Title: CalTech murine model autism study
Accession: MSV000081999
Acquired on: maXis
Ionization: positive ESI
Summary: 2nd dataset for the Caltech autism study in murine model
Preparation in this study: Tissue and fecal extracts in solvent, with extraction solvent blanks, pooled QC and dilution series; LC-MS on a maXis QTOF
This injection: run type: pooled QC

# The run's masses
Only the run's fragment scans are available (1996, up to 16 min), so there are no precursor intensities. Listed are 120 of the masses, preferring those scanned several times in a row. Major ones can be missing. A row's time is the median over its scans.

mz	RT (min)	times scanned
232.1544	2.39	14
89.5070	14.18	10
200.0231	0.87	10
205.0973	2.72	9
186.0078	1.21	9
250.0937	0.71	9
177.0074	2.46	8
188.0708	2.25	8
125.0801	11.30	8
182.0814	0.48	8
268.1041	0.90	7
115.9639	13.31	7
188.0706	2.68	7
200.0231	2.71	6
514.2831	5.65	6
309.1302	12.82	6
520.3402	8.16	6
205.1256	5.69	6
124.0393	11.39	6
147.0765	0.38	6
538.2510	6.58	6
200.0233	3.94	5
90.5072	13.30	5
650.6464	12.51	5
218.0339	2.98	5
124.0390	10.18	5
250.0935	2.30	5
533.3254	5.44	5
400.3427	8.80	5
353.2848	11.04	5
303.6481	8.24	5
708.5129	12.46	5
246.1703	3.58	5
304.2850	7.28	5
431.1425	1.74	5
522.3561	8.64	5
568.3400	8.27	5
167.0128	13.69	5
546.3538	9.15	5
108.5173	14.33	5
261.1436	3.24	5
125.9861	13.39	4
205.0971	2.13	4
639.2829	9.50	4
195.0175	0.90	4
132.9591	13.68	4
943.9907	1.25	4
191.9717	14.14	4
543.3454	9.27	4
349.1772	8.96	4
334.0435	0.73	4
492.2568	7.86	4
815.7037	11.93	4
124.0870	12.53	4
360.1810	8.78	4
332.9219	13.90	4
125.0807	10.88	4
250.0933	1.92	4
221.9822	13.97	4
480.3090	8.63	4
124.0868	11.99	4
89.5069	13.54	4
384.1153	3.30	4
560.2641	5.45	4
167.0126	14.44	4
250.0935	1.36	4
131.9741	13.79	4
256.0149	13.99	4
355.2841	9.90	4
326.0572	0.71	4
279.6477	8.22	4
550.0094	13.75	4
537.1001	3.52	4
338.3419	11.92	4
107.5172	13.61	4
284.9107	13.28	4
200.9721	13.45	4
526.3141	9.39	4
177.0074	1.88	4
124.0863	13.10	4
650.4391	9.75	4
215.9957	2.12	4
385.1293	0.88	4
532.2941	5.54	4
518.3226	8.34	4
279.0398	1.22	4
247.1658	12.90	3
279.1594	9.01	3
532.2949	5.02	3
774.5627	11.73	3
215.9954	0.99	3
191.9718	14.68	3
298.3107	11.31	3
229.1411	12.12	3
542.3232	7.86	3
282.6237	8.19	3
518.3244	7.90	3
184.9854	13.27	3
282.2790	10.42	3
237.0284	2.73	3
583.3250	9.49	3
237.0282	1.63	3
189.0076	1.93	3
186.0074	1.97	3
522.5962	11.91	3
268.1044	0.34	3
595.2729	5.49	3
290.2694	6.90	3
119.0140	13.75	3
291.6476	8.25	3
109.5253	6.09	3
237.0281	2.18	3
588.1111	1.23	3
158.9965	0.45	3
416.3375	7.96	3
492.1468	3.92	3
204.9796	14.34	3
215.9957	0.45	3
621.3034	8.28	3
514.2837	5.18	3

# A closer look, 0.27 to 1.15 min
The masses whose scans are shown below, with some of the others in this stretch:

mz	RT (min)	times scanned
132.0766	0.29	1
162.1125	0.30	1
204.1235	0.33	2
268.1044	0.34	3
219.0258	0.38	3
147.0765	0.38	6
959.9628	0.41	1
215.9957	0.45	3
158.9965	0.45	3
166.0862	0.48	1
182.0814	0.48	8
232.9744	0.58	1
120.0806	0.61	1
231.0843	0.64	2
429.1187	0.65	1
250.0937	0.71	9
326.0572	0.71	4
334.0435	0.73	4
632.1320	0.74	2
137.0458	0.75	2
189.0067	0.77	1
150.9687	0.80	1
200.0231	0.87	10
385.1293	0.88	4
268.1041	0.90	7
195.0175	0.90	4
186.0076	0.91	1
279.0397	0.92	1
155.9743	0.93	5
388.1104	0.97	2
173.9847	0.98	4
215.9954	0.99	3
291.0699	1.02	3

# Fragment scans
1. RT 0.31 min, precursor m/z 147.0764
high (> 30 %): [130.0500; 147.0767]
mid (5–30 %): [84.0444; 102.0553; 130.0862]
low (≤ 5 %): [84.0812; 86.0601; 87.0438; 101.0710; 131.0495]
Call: Neutral formula C5H10N2O3 ([M+H]+); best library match Glutamine, SMILES N=C(O)CCC(N)C(=O)O.
Fragment ions:
  84.0444 C4H6NO+
  101.0710 C4H9N2O+
  102.0553 C4H8NO2+
  130.0500 C5H8NO3+
  147.0767 C5H11N2O3+ (precursor)

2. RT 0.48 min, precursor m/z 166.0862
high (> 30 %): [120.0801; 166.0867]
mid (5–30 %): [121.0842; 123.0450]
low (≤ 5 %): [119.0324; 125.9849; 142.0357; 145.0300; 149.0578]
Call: Composition C9H12NO2+; not identified further.
Fragment ions:
  120.0801 C8H10N+
  123.0450 C7H7O2+
  166.0867 C9H12NO2+ (precursor)
Structure candidates, most likely first:
  Cinnamic acid, O=C(O)C=Cc1ccccc1 as [M+NH4]+ (25%)
  Phenylalanine, NC(Cc1ccccc1)C(=O)O as [M+H]+ (6%)
  other (69%)

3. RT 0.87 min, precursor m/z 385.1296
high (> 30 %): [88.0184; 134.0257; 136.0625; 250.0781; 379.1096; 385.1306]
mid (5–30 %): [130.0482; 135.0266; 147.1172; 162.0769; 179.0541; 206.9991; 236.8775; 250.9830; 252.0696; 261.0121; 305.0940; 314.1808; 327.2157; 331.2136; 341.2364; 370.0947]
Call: Tentatively S-adenosylhomocysteine, Nc1ncnc2c1ncn2C1OC(CSCCC(N)C(=O)O)C(O)C1O (C14H20N6O5S, [M+H]+).
Structure candidates for C14H20N6O5S [M+H]+, most likely first:
  S-adenosylhomocysteine, Nc1ncnc2c1ncn2C1OC(CSCCC(N)C(=O)O)C(O)C1O (58%)
  Nc1ncnc2c1ncn2C1OC(C(S)CCC(N)C(=O)O)C(O)C1O (3%)
  CNC(CSCC1OC(n2cnc3c(N)ncnc32)C(O)C1O)C(=O)O (in silico) (3%)
  other (36%)

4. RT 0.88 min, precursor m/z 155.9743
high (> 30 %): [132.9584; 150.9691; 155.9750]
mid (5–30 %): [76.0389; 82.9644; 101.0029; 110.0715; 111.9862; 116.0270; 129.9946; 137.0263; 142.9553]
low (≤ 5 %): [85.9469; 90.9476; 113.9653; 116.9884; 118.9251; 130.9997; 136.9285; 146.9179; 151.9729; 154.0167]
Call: Likely inorganic or metal-containing ion.

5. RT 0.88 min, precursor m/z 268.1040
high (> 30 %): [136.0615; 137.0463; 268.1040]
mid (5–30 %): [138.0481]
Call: Likely Adenosine, Nc1ncnc2c1ncn2C1OC(CO)C(O)C1O (C10H13N5O4, [M+H]+). Likely class: Purine nucleosides.
Fragment ions:
  136.0615 C5H6N5+ protonated adenine
  137.0463 C5H5N4O+
  268.1040 C10H14N5O4+ (precursor)
Structure candidates for C10H13N5O4 [M+H]+, most likely first:
  Adenosine, Nc1ncnc2c1ncn2C1OC(CO)C(O)C1O (81%)
  other (19%)

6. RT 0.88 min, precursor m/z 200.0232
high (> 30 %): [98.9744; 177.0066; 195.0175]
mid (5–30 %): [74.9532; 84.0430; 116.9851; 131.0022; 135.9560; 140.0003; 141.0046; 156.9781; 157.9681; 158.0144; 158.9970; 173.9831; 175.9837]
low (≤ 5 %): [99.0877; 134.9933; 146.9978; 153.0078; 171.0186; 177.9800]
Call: Likely calcium adduct ion: CaC6H10NO4+.

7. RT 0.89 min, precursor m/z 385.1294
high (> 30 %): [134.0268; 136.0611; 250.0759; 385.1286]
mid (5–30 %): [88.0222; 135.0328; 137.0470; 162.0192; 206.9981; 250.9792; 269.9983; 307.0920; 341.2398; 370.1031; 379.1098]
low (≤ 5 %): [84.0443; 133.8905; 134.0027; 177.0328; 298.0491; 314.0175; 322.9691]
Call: Likely S-adenosylhomocysteine, Nc1ncnc2c1ncn2C1OC(CSCCC(N)C(=O)O)C(O)C1O (C14H20N6O5S, [M+H]+). Likely class: 5'-deoxyribonucleosides.
Fragment ions:
  84.0443 C4H6NO+
  88.0222 C3H6NS+
  134.0268 C4H8NO2S+
  298.0491 C11H12N3O5S+
  385.1286 C14H21N6O5S+ (precursor)
Structure candidates for C14H20N6O5S [M+H]+, most likely first:
  S-adenosylhomocysteine, Nc1ncnc2c1ncn2C1OC(CSCCC(N)C(=O)O)C(O)C1O (78%)
  Nc1ncnc2c1N=NC2C1OC(CSCCC(N)C(=O)O)C(O)C1O (4%)
  other (18%)

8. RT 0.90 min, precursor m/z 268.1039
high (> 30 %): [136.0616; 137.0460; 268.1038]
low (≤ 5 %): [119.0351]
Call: Likely Adenosine, Nc1ncnc2c1ncn2C1OC(CO)C(O)C1O (C10H13N5O4, [M+H]+). Likely class: Purine nucleosides.
Fragment ions:
  136.0616 C5H6N5+ protonated adenine
  137.0460 C5H5N4O+
  268.1038 C10H14N5O4+ (precursor)
Structure candidates for C10H13N5O4 [M+H]+, most likely first:
  Adenosine, Nc1ncnc2c1ncn2C1OC(CO)C(O)C1O (81%)
  other (19%)

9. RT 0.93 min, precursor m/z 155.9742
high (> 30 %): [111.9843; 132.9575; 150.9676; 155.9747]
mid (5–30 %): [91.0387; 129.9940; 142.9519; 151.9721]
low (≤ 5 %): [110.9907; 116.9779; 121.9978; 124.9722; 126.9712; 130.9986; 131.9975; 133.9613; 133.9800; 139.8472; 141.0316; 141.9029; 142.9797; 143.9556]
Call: Likely inorganic or metal-containing ion.

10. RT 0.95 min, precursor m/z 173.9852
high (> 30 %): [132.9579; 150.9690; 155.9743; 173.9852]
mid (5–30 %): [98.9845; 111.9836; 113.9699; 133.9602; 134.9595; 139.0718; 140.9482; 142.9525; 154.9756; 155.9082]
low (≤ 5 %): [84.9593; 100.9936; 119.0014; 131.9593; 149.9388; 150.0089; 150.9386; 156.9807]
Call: Likely inorganic or metal-containing ion.

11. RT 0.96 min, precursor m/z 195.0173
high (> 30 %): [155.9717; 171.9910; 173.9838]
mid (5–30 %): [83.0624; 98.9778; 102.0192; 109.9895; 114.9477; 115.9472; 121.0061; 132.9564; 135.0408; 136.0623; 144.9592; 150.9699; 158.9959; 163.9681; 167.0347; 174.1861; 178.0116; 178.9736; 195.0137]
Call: Likely inorganic or metal-containing ion.

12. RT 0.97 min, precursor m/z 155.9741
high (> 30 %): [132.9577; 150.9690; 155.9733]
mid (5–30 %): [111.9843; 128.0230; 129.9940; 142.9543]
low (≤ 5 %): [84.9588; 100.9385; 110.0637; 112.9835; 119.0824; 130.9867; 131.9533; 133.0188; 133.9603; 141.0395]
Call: Likely inorganic or metal-containing ion.

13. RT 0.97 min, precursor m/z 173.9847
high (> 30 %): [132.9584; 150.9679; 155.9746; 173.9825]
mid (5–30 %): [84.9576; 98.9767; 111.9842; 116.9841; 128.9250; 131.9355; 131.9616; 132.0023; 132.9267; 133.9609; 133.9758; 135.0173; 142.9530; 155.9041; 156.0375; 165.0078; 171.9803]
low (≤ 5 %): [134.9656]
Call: Likely inorganic or metal-containing ion.

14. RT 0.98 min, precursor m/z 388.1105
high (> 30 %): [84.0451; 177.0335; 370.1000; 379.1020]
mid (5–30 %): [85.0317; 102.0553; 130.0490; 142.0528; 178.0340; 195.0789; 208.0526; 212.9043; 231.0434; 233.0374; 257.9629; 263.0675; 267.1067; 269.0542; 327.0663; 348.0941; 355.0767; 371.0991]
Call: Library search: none. Formula: undetermined. Precursor loses H2O to 370.1000.

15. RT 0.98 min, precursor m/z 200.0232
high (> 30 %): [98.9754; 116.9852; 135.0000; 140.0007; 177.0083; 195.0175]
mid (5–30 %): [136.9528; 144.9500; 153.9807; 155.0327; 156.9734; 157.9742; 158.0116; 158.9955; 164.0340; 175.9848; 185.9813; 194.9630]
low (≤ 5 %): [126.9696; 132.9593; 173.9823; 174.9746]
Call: Likely calcium adduct ion: CaC6H10NO4+.

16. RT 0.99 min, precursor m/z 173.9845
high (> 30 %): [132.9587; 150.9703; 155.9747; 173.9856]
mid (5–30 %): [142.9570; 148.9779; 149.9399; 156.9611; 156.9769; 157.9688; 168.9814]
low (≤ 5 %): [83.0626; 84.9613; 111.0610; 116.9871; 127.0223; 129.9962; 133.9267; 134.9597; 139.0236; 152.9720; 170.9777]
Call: Likely inorganic or metal-containing ion.

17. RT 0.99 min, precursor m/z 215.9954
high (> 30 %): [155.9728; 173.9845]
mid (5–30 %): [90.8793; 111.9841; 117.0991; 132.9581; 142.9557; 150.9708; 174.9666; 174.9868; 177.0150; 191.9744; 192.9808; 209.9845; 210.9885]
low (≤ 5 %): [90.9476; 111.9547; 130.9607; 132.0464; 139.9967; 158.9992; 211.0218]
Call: Likely inorganic or metal-containing ion.

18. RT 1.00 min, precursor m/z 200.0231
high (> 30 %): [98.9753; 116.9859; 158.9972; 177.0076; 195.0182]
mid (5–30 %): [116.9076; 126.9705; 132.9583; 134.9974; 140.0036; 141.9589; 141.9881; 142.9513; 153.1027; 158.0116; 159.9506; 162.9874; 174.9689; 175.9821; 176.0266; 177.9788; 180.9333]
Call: Likely calcium adduct ion: CaC6H10NO4+.

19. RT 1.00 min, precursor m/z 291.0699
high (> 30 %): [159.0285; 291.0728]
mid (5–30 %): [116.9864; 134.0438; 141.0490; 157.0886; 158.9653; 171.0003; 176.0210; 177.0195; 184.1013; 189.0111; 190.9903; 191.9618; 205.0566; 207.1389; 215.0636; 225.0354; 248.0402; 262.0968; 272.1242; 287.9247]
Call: Likely Inosine, O=c1nc[nH]c2c1ncn2C1OC(CO)C(O)C1O (C10H12N4O5, [M+Na]+). Likely class: Purine nucleosides. Another ion of the same compound would help confirm this.
Fragment ions:
  134.0438 C4H8NO4+
  141.0490 C2H9N2O5+
  171.0003 C3H4N2NaO5+
  291.0728 C10H12N4NaO5+ (precursor)

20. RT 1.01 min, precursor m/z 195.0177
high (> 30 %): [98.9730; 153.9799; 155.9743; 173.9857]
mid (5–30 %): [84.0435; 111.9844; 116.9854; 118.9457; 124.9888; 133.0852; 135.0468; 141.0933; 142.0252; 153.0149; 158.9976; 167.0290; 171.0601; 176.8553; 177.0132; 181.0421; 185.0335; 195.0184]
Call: Likely inorganic or metal-containing ion. This scan alone may not settle the call.

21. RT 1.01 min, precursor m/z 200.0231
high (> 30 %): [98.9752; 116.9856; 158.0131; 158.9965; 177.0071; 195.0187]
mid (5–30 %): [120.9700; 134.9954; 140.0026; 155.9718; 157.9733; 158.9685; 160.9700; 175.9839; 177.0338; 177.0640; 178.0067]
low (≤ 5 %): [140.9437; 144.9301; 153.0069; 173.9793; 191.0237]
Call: Likely calcium adduct ion: CaC6H10NO4+.

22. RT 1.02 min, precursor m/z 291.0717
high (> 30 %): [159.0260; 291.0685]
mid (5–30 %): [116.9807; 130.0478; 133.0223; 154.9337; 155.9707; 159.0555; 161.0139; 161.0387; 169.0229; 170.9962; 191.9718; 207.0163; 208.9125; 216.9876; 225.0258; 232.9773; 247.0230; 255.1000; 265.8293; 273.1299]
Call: Best ion formula, uncertain: C10H12N4NaO5+. Another ion of the same compound would help confirm this.

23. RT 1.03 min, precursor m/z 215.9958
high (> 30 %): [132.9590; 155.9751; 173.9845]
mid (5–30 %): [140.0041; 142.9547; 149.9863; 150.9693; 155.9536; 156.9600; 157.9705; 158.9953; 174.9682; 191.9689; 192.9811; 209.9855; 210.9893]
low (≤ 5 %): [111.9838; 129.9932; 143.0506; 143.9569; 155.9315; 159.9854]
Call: Likely inorganic or metal-containing ion.

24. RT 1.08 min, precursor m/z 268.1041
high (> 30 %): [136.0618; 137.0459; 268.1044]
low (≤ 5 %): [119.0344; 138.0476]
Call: Likely Adenosine, Nc1ncnc2c1ncn2C1OC(CO)C(O)C1O (C10H13N5O4, [M+H]+).
Fragment ions:
  136.0618 C5H6N5+ protonated adenine
  137.0459 C5H5N4O+
  268.1044 C10H14N5O4+ (precursor)
Structure candidates for C10H13N5O4 [M+H]+, most likely first:
  Adenosine, Nc1ncnc2c1ncn2C1OC(CO)C(O)C1O (81%)
  other (19%)

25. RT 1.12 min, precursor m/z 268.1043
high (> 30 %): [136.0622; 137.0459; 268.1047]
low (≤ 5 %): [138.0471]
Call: Likely Adenosine, Nc1ncnc2c1ncn2C1OC(CO)C(O)C1O (C10H13N5O4, [M+H]+). Likely class: Purine nucleosides.
Fragment ions:
  136.0622 C5H6N5+ protonated adenine
  137.0459 C5H5N4O+
  268.1047 C10H14N5O4+ (precursor)
Structure candidates for C10H13N5O4 [M+H]+, most likely first:
  Adenosine, Nc1ncnc2c1ncn2C1OC(CO)C(O)C1O (81%)
  other (19%)

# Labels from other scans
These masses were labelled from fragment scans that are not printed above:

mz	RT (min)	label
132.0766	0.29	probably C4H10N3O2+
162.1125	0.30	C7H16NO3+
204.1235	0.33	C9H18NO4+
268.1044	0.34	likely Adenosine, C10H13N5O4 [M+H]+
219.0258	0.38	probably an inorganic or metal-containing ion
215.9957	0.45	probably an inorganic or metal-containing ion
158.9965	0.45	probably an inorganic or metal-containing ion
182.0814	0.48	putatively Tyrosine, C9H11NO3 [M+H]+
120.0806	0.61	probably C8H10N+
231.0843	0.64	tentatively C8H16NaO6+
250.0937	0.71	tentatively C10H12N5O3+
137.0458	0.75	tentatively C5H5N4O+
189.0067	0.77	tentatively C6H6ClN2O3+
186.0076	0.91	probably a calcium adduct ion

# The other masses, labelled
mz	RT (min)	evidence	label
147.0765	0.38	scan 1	putatively Glutamine, C5H10N2O3 [M+H]+
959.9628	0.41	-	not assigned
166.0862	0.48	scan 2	C9H12NO2+
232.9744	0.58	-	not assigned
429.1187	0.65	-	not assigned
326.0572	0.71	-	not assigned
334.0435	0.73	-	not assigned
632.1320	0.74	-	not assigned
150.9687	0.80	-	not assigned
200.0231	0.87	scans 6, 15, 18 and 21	probably a calcium adduct ion
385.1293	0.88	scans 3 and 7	likely S-adenosylhomocysteine, C14H20N6O5S [M+H]+
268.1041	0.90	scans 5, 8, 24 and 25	likely Adenosine, C10H13N5O4 [M+H]+
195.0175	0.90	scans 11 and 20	probably an inorganic or metal-containing ion
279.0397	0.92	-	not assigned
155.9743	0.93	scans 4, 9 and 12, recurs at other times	probably an inorganic or metal-containing ion (perhaps background, or a peak's tail)
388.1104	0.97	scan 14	not assigned
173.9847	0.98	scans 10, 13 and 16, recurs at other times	probably an inorganic or metal-containing ion (perhaps background, or a peak's tail)
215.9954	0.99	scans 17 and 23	probably an inorganic or metal-containing ion
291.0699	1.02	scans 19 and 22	likely Inosine, C10H12N4O5 [M+Na]+